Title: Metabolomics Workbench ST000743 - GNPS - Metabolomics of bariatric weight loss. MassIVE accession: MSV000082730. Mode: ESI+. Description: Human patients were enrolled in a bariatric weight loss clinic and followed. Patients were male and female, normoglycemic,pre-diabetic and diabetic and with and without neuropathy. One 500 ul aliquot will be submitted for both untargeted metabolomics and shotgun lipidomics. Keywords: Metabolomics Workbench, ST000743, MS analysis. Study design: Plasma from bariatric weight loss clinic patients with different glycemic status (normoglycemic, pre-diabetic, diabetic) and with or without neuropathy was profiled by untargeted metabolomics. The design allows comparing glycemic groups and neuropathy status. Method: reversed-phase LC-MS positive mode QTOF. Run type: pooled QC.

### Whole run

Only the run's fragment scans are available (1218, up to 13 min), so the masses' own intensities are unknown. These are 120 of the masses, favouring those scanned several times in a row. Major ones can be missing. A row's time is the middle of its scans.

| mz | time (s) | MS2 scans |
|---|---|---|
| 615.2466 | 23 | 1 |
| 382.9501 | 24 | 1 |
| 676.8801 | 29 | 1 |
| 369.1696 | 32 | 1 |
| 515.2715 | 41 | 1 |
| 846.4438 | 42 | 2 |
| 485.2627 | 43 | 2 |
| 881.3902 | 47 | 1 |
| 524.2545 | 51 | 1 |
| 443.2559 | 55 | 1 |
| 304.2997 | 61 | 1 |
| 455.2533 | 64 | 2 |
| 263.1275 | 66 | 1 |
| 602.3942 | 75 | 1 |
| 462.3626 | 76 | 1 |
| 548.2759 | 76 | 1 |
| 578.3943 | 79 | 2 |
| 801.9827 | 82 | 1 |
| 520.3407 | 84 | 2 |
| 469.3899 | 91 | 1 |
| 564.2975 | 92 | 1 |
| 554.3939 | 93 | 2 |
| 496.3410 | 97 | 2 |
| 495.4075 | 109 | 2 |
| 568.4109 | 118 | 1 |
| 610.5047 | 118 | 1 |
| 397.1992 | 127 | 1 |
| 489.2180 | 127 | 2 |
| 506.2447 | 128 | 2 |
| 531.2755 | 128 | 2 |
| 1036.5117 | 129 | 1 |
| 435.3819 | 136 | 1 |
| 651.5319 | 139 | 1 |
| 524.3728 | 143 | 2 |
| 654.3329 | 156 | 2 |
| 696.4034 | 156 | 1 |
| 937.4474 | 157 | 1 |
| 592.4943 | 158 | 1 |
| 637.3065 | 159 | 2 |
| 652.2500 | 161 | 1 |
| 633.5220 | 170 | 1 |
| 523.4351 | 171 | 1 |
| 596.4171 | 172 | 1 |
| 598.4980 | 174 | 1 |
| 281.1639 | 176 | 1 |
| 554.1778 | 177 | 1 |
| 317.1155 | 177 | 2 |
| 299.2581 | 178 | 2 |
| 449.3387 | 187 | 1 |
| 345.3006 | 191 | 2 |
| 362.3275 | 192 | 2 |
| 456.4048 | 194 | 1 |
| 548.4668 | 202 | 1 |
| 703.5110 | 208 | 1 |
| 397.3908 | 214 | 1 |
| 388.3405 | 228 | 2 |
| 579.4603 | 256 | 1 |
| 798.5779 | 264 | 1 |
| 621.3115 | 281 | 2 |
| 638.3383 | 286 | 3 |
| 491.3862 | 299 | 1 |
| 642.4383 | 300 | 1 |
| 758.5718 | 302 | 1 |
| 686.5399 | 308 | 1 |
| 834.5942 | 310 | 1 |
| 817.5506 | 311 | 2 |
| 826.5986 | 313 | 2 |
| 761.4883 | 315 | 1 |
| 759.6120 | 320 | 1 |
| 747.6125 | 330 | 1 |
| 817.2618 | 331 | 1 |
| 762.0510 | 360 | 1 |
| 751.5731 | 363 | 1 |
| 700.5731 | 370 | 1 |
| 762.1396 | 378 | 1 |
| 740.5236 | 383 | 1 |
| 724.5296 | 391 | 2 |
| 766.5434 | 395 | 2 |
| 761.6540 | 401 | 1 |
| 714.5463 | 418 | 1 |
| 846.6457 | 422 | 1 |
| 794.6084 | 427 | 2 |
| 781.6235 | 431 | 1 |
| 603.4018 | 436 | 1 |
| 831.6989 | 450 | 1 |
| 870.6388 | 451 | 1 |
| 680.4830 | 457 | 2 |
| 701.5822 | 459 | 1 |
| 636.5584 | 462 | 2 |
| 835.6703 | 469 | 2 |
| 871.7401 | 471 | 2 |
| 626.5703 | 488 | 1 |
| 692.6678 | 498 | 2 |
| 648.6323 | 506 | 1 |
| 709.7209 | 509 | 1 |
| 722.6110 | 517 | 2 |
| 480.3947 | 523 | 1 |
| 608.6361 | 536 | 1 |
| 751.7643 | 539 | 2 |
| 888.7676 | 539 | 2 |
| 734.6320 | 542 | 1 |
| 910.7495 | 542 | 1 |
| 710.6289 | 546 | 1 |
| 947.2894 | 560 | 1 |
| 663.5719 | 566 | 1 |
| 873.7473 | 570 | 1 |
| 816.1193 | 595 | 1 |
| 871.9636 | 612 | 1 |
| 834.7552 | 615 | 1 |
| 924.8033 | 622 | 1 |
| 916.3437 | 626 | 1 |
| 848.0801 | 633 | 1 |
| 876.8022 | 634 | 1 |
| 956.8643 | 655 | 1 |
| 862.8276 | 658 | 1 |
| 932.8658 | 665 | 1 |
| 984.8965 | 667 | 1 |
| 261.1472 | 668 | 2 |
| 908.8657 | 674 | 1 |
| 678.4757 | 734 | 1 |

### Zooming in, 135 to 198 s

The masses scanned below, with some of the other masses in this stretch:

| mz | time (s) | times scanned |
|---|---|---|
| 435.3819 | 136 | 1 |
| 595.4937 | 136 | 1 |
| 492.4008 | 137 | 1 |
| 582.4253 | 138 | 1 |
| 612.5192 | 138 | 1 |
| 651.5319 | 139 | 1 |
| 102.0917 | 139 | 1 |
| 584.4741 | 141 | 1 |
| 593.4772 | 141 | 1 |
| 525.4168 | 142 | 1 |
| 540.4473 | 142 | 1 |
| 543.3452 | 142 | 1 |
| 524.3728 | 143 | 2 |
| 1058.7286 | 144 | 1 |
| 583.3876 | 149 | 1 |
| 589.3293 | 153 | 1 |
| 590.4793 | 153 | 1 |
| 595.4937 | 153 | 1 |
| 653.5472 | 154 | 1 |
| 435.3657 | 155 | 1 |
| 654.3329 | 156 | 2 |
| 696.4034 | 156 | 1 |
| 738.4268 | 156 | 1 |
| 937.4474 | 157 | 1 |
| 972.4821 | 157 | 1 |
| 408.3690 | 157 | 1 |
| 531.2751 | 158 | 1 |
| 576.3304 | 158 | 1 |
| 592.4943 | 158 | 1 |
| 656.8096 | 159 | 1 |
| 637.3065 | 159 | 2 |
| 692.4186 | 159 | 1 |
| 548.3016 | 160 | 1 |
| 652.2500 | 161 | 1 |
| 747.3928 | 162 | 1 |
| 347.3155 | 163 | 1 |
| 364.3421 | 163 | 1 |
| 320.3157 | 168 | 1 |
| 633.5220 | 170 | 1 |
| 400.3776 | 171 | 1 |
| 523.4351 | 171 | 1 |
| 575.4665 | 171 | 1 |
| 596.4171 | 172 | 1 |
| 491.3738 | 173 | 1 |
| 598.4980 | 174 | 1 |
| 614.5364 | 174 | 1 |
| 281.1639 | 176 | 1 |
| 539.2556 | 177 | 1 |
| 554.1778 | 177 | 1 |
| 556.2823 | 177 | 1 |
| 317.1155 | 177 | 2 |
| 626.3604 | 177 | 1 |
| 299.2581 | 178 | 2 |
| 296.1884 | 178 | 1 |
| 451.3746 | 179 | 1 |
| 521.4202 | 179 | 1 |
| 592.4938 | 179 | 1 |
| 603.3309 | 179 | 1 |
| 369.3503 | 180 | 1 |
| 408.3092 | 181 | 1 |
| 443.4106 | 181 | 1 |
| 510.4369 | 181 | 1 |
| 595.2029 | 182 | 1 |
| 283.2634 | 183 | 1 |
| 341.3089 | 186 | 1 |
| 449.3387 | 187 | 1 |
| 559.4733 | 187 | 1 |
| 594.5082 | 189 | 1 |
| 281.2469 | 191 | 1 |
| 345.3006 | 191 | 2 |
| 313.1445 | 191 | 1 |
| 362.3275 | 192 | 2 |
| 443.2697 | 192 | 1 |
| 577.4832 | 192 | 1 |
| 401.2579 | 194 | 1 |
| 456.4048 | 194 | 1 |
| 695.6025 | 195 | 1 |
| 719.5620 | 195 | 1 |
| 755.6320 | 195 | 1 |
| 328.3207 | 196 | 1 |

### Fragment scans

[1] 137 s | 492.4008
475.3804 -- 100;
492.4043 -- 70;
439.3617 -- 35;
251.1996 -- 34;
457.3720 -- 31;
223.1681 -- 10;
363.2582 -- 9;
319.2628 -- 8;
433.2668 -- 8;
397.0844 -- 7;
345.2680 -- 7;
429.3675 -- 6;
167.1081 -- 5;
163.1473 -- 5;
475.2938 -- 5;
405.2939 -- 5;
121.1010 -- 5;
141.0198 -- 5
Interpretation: Small ions: 163.1473 C12H19+, 121.1010 C9H13+.

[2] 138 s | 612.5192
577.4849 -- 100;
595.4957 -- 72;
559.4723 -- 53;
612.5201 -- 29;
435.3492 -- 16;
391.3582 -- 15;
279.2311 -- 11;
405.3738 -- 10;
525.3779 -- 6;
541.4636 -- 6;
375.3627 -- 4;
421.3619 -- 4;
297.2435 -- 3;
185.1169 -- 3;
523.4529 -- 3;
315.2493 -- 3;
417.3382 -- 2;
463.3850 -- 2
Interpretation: Likely formula C36H66O6 ([M+NH4]+, ion C36H70NO6+). (p = 0.86).
Peak formulas, by exact mass:
  612.5201: C36H70NO6+ (precursor)
  595.4957: C36H67O6+ (NH3 lost)
  577.4849: C36H65O5+ (H2O + NH3 lost)
  559.4723: C36H63O4+ (2 H2O + NH3 lost)
  541.4636: C36H61O3+
  405.3738: C27H49O2+
  391.3582: C26H47O2+
  375.3627: C26H47O+
  279.2311: C18H31O2+

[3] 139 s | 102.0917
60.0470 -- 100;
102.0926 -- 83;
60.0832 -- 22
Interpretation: Ion formula probably C5H12NO+.

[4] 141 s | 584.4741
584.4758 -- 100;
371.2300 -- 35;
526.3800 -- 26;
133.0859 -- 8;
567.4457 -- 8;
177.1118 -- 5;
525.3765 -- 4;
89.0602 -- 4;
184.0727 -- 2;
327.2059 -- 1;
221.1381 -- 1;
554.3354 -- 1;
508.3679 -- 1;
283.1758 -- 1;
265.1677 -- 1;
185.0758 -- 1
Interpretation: Neutral losses: NH3 to 567.4457. Small ions: 89.0602 C4H9O2+.

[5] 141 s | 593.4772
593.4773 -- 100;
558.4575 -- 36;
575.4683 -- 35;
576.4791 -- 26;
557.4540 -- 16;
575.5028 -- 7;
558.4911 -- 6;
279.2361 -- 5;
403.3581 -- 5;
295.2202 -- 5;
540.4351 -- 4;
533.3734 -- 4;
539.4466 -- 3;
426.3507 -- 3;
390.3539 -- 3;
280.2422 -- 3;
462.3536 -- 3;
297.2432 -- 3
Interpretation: Likely formula C36H64O6 ([M+H]+, ion C36H65O6+).

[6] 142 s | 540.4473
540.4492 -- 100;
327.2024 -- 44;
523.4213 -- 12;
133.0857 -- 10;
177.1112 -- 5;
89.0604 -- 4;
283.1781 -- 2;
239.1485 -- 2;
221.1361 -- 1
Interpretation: Likely formula C28H58O8 ([M+NH4]+, ion C28H62NO8+). (p = 0.87).
Ranked candidates for C28H58O8 [M+NH4]+:
  CCCCCCCCCCCCCCOCCOCCOCCOCCOCCOCCOCCO: 0.26
  CCCCCCCCCCCCC(C)OCCOCCOCCOCCOCCOCCOCCO (in silico): 0.06
  none of these: 0.68
Peak formulas, by exact mass:
  540.4492: C28H62NO8+ (precursor)
  523.4213: C28H59O8+ (NH3 lost)
  327.2024: C14H31O8+

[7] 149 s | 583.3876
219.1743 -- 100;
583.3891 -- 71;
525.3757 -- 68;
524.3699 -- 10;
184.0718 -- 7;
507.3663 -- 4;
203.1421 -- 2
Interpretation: Ion formula probably C33H51N4O5+. (p = 0.57).
Ranked candidates for C33H47N3O5 [M+NH4]+:
  CC(C)(C)c1cc(Cn2c(=O)[nH]c(=O)n(Cc3cc(C(C)(C)C)c(O)c(C(C)(C)C)c3)c2=O)cc(C(C)(C)C)c1O: 0.46
  none of these: 0.54
Peak formulas, by exact mass:
  583.3891: C33H51N4O5+ (precursor)
  219.1743: C15H23O+
  184.0718: C7H10N3O3+

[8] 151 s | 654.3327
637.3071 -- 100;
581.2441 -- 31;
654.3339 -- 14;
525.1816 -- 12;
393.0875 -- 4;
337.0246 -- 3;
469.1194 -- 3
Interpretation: Tentatively CC(C)(C)c1ccc(OP2(=O)OCC3(CO2)COP(=O)(Oc2ccc(C(C)(C)C)cc2C(C)(C)C)OC3)c(C(C)(C)C)c1 (C33H50O8P2, [M+NH4]+). (p = 0.63).
Ranked candidates for C33H50O8P2 [M+NH4]+:
  CC(C)(C)c1ccc(OP2(=O)OCC3(CO2)COP(=O)(Oc2ccc(C(C)(C)C)cc2C(C)(C)C)OC3)c(C(C)(C)C)c1: 0.63
  none of these: 0.37
Peak formulas, by exact mass:
  654.3339: C33H54NO8P2+ (precursor)
  637.3071: C33H51O8P2+ (NH3 lost)
  581.2441: C29H43O8P2+ (C4H11N lost)
  525.1816: C25H35O8P2+ (C8H19N lost)
  393.0875: C15H23O8P2+

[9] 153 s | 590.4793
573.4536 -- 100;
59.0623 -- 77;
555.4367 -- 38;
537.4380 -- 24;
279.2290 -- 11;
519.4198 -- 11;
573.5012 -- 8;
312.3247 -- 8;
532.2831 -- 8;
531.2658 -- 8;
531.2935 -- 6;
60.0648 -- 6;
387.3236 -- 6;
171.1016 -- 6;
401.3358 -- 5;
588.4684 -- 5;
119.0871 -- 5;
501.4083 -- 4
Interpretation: Ion formula probably C36H64NO5+. A better scan would help confirm this. (p = 0.76).
Peak formulas, by exact mass:
  573.4536: C36H61O5+ (NH3 lost)
  555.4367: C36H59O4+ (H2O + NH3 lost)
  537.4380: C32H59NO5+•
  519.4198: C36H55O2+
  501.4083: C36H53O+
  387.3236: C26H43O2+
  312.3247: C20H42NO+
  171.1016: C9H15O3+

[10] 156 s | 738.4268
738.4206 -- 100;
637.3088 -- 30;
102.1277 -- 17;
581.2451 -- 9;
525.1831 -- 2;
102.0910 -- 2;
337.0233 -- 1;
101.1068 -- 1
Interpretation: Ranked ion formulas (unconfirmed): C35H64NO15+, score 0.24. Small ions: 102.1277 C6H16N+.

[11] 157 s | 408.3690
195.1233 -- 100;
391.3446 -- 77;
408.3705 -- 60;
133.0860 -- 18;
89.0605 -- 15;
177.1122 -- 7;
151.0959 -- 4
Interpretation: Tentatively 2-[2-[2-(2-tetradecoxyethoxy)ethoxy]ethoxy]ethanol, CCCCCCCCCCCCCCOCCOCCOCCOCCO or a related isomer (C22H46O5, [M+NH4]+). (p = 0.51). Class: Organooxygen compounds.
Peak formulas, by exact mass:
  408.3705: C22H50NO5+ (precursor)
  195.1233: C8H19O5+
  151.0959: C6H15O4+

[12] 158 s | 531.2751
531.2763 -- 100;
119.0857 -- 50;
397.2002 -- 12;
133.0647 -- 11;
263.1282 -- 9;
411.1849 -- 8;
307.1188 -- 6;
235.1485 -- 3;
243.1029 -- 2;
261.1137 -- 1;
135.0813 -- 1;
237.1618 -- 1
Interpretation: Ion formula probably C33H39O6+. This ion alone may not settle the call. (p = 0.87).
Peak formulas, by exact mass:
  531.2763: C33H39O6+ (precursor)
  397.2002: C24H29O5+ (C9H10O lost)
  307.1188: C16H19O6+
  263.1282: C15H19O4+
  243.1029: C15H15O3+
  235.1485: C18H19+
  133.0647: C9H9O+
  119.0857: C9H11+

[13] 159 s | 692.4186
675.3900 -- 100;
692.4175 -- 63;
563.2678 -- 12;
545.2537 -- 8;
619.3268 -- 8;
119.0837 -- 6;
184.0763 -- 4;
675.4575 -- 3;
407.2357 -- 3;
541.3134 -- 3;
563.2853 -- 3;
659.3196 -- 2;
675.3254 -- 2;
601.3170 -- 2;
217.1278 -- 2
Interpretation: Neutral losses: NH3 to 675.3900.

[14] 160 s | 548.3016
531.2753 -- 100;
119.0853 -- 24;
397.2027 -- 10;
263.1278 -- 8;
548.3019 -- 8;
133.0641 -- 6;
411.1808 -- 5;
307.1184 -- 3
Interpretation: Likely formula C33H38O6 ([M+NH4]+, ion C33H42NO6+). (p = 0.90).
Peak formulas, by exact mass:
  548.3019: C33H42NO6+ (precursor)
  531.2753: C33H39O6+ (NH3 lost)
  411.1808: C24H27O6+ (C9H15N lost)
  263.1278: C15H19O4+
  133.0641: C9H9O+
  119.0853: C9H11+

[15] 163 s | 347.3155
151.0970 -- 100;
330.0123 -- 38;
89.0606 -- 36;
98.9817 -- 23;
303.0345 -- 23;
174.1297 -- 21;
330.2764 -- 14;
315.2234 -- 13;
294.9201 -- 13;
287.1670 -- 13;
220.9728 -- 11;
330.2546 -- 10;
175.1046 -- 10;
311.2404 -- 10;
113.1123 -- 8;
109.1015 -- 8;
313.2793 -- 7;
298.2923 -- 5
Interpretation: Likely formula C20H42O4 ([M+H]+, ion C20H43O4+).

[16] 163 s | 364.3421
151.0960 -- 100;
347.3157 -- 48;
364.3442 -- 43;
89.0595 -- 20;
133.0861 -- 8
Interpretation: Elutes with scan 15, and the two masses fit one molecule, C20H42O4, as [M+H]+ there and [M+NH4]+ here. Likely 2-[2-(2-tetradecoxyethoxy)ethoxy]ethanol, CCCCCCCCCCCCCCOCCOCCOCCO or a close isomer (C20H42O4, [M+NH4]+). (p = 0.72). Class: Organooxygen compounds.
Peak formulas, by exact mass:
  364.3442: C20H46NO4+ (precursor)
  347.3157: C20H43O4+ (NH3 lost)
  151.0960: C6H15O4+

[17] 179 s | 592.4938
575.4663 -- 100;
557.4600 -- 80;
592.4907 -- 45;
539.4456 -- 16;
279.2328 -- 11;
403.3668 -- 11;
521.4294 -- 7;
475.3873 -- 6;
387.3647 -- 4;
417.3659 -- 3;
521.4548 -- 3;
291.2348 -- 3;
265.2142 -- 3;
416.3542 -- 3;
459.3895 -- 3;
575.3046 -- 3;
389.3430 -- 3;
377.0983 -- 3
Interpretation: Likely formula C36H62O5 ([M+NH4]+, ion C36H66NO5+). (p = 0.89).
Peak formulas, by exact mass:
  592.4907: C36H66NO5+ (precursor)
  575.4663: C36H63O5+ (NH3 lost)
  539.4456: C36H59O3+ (2 H2O + NH3 lost)
  279.2328: C18H31O2+

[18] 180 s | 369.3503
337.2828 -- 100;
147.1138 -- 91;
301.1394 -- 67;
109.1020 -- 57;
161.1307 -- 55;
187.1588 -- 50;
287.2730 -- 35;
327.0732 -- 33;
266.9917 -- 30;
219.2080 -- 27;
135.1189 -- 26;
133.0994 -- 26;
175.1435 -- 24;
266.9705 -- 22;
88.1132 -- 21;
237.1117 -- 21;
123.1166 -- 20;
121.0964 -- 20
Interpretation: Small ions: 123.1166 C9H15+, 121.0964 C4H13N2O2+, 109.1020 C8H13+.

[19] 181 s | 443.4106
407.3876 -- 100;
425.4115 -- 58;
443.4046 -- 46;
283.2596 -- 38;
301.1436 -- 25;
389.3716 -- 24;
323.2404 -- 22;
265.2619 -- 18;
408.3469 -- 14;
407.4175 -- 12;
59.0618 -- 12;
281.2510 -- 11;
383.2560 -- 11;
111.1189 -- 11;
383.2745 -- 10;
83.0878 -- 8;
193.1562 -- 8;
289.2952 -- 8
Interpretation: Ion formula probably C27H55O4+.

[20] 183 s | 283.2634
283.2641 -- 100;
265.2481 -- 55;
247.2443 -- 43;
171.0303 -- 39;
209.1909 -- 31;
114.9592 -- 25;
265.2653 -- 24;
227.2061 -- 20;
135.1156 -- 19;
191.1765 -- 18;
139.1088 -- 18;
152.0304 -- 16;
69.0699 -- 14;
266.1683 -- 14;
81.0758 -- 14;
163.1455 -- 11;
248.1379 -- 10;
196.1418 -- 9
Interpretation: Small ions: 69.0699 C5H9+.

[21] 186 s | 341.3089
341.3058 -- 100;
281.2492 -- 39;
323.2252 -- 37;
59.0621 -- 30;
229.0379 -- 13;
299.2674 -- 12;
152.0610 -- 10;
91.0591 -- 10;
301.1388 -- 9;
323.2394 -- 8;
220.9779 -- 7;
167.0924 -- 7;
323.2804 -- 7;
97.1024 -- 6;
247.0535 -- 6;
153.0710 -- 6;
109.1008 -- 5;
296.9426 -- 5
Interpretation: Small ions: 109.1008 C8H13+.

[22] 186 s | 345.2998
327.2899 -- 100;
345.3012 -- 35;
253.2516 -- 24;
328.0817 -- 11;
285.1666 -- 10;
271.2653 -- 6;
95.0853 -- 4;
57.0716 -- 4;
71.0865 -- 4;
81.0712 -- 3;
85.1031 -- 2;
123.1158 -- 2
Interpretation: Tentatively the lipid MG 17:0 (C20H40O4, [M+H]+). (p = 0.62).
Peak formulas, by exact mass:
  345.3012: C20H41O4+ (precursor)
  327.2899: C20H39O3+ (H2O lost)
  253.2516: C17H33O+ (C3H8O3 lost)
  95.0853: C7H11+
  71.0865: C5H11+

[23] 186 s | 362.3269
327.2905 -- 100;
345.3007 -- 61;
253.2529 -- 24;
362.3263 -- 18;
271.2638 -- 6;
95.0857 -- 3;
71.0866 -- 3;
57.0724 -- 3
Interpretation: Comes out with scan 22, and the two masses fit one molecule, C20H40O4, as [M+H]+ there and [M+NH4]+ here. Probably MG 17:0, C20H40O4, as [M+NH4]+. (p = 0.83).
Peak formulas, by exact mass:
  362.3263: C20H44NO4+ (precursor)
  345.3007: C20H41O4+ (NH3 lost)
  327.2905: C20H39O3+ (H2O + NH3 lost)
  271.2638: C17H35O2+ (C3H9NO2 lost)
  253.2529: C17H33O+

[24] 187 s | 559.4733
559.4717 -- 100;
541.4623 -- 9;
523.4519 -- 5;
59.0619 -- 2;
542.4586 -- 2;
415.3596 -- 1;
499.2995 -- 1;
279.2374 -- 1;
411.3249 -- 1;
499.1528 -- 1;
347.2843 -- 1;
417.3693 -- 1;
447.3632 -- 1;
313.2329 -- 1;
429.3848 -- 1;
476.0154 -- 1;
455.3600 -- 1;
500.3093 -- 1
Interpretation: Ion formula probably C36H63O4+. (p = 0.72).
Peak formulas, by exact mass:
  559.4717: C36H63O4+ (precursor)
  541.4623: C36H61O3+ (H2O lost)
  523.4519: C36H59O2+ (2 H2O lost)

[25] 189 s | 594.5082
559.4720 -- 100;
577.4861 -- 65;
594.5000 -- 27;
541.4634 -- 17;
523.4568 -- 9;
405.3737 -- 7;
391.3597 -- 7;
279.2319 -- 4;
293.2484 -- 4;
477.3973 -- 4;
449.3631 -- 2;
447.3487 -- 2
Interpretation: Likely formula C36H64O5 ([M+NH4]+, ion C36H68NO5+). (p = 0.87).
Peak formulas, by exact mass:
  577.4861: C36H65O5+ (NH3 lost)
  559.4720: C36H63O4+ (H2O + NH3 lost)
  541.4634: C36H61O3+ (2 H2O + NH3 lost)
  405.3737: C27H49O2+ (C9H19NO3 lost)

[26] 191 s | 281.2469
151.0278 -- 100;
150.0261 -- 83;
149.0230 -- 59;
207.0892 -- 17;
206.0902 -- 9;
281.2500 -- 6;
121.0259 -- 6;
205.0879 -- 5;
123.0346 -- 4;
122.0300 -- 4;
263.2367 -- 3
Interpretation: Ion formula probably C18H33O2+. The call may need more than this one scan. Some main peaks are unassigned, so the spectrum may be mixed.

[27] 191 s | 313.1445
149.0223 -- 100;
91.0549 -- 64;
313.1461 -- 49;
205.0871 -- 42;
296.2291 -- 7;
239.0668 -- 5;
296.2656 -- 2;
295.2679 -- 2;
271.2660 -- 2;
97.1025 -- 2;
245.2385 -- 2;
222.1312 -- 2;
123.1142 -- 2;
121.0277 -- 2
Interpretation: Likely Benzyl butyl phthalate, CCCCOC(=O)c1ccccc1C(=O)OCc1ccccc1 or a close isomer (C19H20O4, [M+H]+). (p = 0.81). Class: Benzene and substituted derivatives.
Ranked candidates for C19H20O4 [M+H]+:
  Benzyl butyl phthalate, CCCCOC(=O)c1ccccc1C(=O)OCc1ccccc1: 0.45
  none of these: 0.55
Peak formulas, by exact mass:
  313.1461: C19H21O4+ (precursor)
  205.0871: C12H13O3+ (C7H8O lost)
  149.0223: C8H5O3+ (C11H16O lost)
  91.0549: C7H7+

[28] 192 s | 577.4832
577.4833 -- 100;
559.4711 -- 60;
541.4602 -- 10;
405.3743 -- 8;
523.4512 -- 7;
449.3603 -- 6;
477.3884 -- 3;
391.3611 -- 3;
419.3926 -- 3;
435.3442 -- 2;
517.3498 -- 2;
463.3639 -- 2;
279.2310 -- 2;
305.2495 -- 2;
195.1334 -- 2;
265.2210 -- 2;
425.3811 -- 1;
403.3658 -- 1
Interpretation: Comes out with scan 25, and the two masses fit one molecule, C36H64O5, as [M+NH4]+ there and [M+H]+ here. So this ion is probably C36H65O5+.
Peak formulas, by exact mass:
  577.4833: C36H65O5+ (precursor)
  559.4711: C36H63O4+ (H2O lost)
  541.4602: C36H61O3+ (2 H2O lost)
  523.4512: C36H59O2+ (3 H2O lost)
  449.3603: C28H49O4+ (C8H16O lost)
  435.3442: C27H47O4+ (C9H18O lost)
  405.3743: C27H49O2+ (C9H16O3 lost)

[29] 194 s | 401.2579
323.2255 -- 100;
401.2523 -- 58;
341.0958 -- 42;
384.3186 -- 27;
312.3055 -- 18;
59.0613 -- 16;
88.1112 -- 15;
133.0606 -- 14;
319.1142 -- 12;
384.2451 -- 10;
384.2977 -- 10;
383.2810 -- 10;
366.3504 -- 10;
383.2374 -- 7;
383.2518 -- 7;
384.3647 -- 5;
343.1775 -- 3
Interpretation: Small ions: 88.1112 C5H14N+, 59.0613 C2H7N2+.

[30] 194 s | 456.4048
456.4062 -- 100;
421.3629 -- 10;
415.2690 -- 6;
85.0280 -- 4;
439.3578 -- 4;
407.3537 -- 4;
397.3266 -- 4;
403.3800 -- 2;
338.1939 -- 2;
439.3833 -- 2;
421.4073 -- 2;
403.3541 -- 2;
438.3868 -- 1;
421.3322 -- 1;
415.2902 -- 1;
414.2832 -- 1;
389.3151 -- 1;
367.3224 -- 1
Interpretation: Ion formula probably C27H54NO4+.

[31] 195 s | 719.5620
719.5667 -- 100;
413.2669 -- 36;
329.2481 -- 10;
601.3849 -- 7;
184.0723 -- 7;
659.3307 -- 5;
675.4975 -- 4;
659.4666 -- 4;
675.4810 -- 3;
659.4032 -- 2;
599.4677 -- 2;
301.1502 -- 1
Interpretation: Ranked ion formulas (unconfirmed): C47H75O5+, score 0.12.

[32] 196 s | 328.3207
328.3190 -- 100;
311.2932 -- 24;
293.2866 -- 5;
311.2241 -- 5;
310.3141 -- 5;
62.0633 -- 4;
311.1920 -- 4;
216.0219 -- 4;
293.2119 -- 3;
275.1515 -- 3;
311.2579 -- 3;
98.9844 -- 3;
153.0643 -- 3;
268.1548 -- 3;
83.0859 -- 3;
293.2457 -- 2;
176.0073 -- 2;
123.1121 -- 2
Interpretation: Ion formula C20H42NO2+; adduct and structure open.

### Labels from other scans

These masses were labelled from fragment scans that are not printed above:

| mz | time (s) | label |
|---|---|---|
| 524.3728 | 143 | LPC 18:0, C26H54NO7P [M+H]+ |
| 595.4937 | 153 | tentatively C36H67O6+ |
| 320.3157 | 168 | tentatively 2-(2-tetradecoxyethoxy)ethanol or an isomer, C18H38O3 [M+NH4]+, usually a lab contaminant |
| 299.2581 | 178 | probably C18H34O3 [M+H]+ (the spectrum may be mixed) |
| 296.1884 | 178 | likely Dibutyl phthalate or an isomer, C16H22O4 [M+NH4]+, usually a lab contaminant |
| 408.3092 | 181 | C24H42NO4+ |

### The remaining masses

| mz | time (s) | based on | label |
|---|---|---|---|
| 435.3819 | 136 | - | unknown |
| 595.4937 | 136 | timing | probably [M+H]+ of the molecule that gives 612.5192 (C36H66O6) |
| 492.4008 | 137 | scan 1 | unknown |
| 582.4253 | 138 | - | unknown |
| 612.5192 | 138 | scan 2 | probably C36H66O6 [M+NH4]+ |
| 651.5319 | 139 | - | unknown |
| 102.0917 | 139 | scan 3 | tentatively C5H12NO+ |
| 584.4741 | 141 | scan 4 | unknown |
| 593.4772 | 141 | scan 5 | probably C36H64O6 [M+H]+ |
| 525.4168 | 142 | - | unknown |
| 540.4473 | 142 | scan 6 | probably C28H58O8 [M+NH4]+ |
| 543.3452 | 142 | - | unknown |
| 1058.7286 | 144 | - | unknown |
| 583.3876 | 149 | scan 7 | tentatively C33H51N4O5+ |
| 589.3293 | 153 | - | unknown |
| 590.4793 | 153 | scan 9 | tentatively C36H64NO5+ |
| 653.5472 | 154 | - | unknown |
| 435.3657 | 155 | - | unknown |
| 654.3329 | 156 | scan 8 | tentatively CC(C)(C)c1ccc(OP2(=O)OCC3(CO2)COP(=O)(Oc2ccc(C(C)(C)C)cc2C(C)(C)C)OC3)c(C(C)(C)C)c1, C33H50O8P2 [M+NH4]+, usually a lab contaminant |
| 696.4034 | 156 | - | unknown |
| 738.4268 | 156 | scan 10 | unknown |
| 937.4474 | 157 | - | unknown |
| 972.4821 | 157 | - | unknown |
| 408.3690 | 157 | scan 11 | tentatively 2-[2-[2-(2-tetradecoxyethoxy)ethoxy]ethoxy]ethanol or an isomer, C22H46O5 [M+NH4]+, usually a lab contaminant |
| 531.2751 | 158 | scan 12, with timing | probably [M+H]+ of the molecule that gives 548.3016 (C33H38O6) |
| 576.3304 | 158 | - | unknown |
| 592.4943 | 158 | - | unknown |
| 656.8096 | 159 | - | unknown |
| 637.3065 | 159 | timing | probably [M+H]+ of the molecule that gives 654.3329 (C33H50O8P2), usually a lab contaminant |
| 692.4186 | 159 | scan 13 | unknown |
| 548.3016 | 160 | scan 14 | probably C33H38O6 [M+NH4]+ |
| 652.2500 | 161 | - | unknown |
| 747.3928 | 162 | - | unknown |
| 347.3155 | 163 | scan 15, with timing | probably [M+H]+ of the molecule that gives 364.3421 (likely 2-[2-(2-tetradecoxyethoxy)ethoxy]ethanol or an isomer), usually a lab contaminant |
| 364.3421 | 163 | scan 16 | likely 2-[2-(2-tetradecoxyethoxy)ethoxy]ethanol or an isomer, C20H42O4 [M+NH4]+, usually a lab contaminant |
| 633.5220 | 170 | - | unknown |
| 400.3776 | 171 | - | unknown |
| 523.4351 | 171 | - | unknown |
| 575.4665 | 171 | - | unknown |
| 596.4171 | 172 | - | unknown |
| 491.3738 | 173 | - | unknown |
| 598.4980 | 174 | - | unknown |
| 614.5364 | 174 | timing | probably [2M+NH4]+ of the molecule that gives 299.2581 (C18H34O3) |
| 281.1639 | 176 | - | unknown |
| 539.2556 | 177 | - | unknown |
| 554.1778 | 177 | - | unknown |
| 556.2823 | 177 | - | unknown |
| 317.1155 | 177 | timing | probably [M+K]+ of the molecule that gives 296.1884 (likely Dibutyl phthalate or an isomer), usually a lab contaminant |
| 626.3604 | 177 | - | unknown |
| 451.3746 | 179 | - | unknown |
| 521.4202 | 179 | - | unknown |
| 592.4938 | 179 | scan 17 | probably C36H62O5 [M+NH4]+ |
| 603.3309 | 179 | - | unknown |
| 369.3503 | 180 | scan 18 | unknown |
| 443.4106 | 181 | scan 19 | tentatively C27H55O4+ |
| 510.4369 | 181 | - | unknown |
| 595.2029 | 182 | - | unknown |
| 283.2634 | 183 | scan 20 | unknown |
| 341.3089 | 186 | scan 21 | unknown |
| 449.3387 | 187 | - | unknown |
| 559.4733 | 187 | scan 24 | tentatively C36H63O4+ |
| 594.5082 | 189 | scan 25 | probably C36H64O5 [M+NH4]+ |
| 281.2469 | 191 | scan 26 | tentatively C18H33O2+ (the spectrum may be mixed) |
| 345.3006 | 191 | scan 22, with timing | probably [M+H]+ of the molecule that gives 362.3275 (likely MG 17:0) |
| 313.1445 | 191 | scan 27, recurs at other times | likely Benzyl butyl phthalate or an isomer, C19H20O4 [M+H]+, usually a lab contaminant (perhaps background, or a peak's tail) |
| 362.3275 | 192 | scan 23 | likely MG 17:0, C20H40O4 [M+NH4]+ |
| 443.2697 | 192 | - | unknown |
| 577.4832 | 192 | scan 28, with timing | probably [M+H]+ of the molecule that gives 594.5082 (C36H64O5) |
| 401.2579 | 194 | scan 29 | unknown |
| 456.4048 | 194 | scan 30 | tentatively C27H54NO4+ |
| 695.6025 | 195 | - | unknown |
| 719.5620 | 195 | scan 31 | unknown |
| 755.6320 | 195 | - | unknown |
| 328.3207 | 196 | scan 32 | probably C20H42NO2+ |

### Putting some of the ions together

- At 138 s, 2 masses probably come from one molecule, C36H66O6: 612.5192 [M+NH4]+ and 595.4937 [M+H]+.
- At 156 s, 2 masses probably come from one molecule, tentatively CC(C)(C)c1ccc(OP2(=O)OCC3(CO2)COP(=O)(Oc2ccc(C(C)(C)C)cc2C(C)(C)C)OC3)c(C(C)(C)C)c1 (C33H50O8P2), usually a lab contaminant: 654.3329 [M+NH4]+ and 637.3065 [M+H]+.
- At 160 s, 2 masses probably come from one molecule, C33H38O6: 548.3016 [M+NH4]+ and 531.2751 [M+H]+.
- At 163 s, 2 masses probably come from one molecule, likely 2-[2-(2-tetradecoxyethoxy)ethoxy]ethanol or an isomer (C20H42O4), usually a lab contaminant: 364.3421 [M+NH4]+ and 347.3155 [M+H]+.
- At 178 s, 2 masses probably come from one molecule, C18H34O3: 299.2581 [M+H]+ and 614.5364 [2M+NH4]+.
- At 178 s, 2 masses probably come from one molecule, likely Dibutyl phthalate or an isomer (C16H22O4), usually a lab contaminant: 296.1884 [M+NH4]+ and 317.1155 [M+K]+.
- At 189 s, 2 masses probably come from one molecule, C36H64O5: 594.5082 [M+NH4]+ and 577.4832 [M+H]+.
- At 192 s, 2 masses probably come from one molecule, likely MG 17:0 (C20H40O4): 362.3275 [M+NH4]+ and 345.3006 [M+H]+.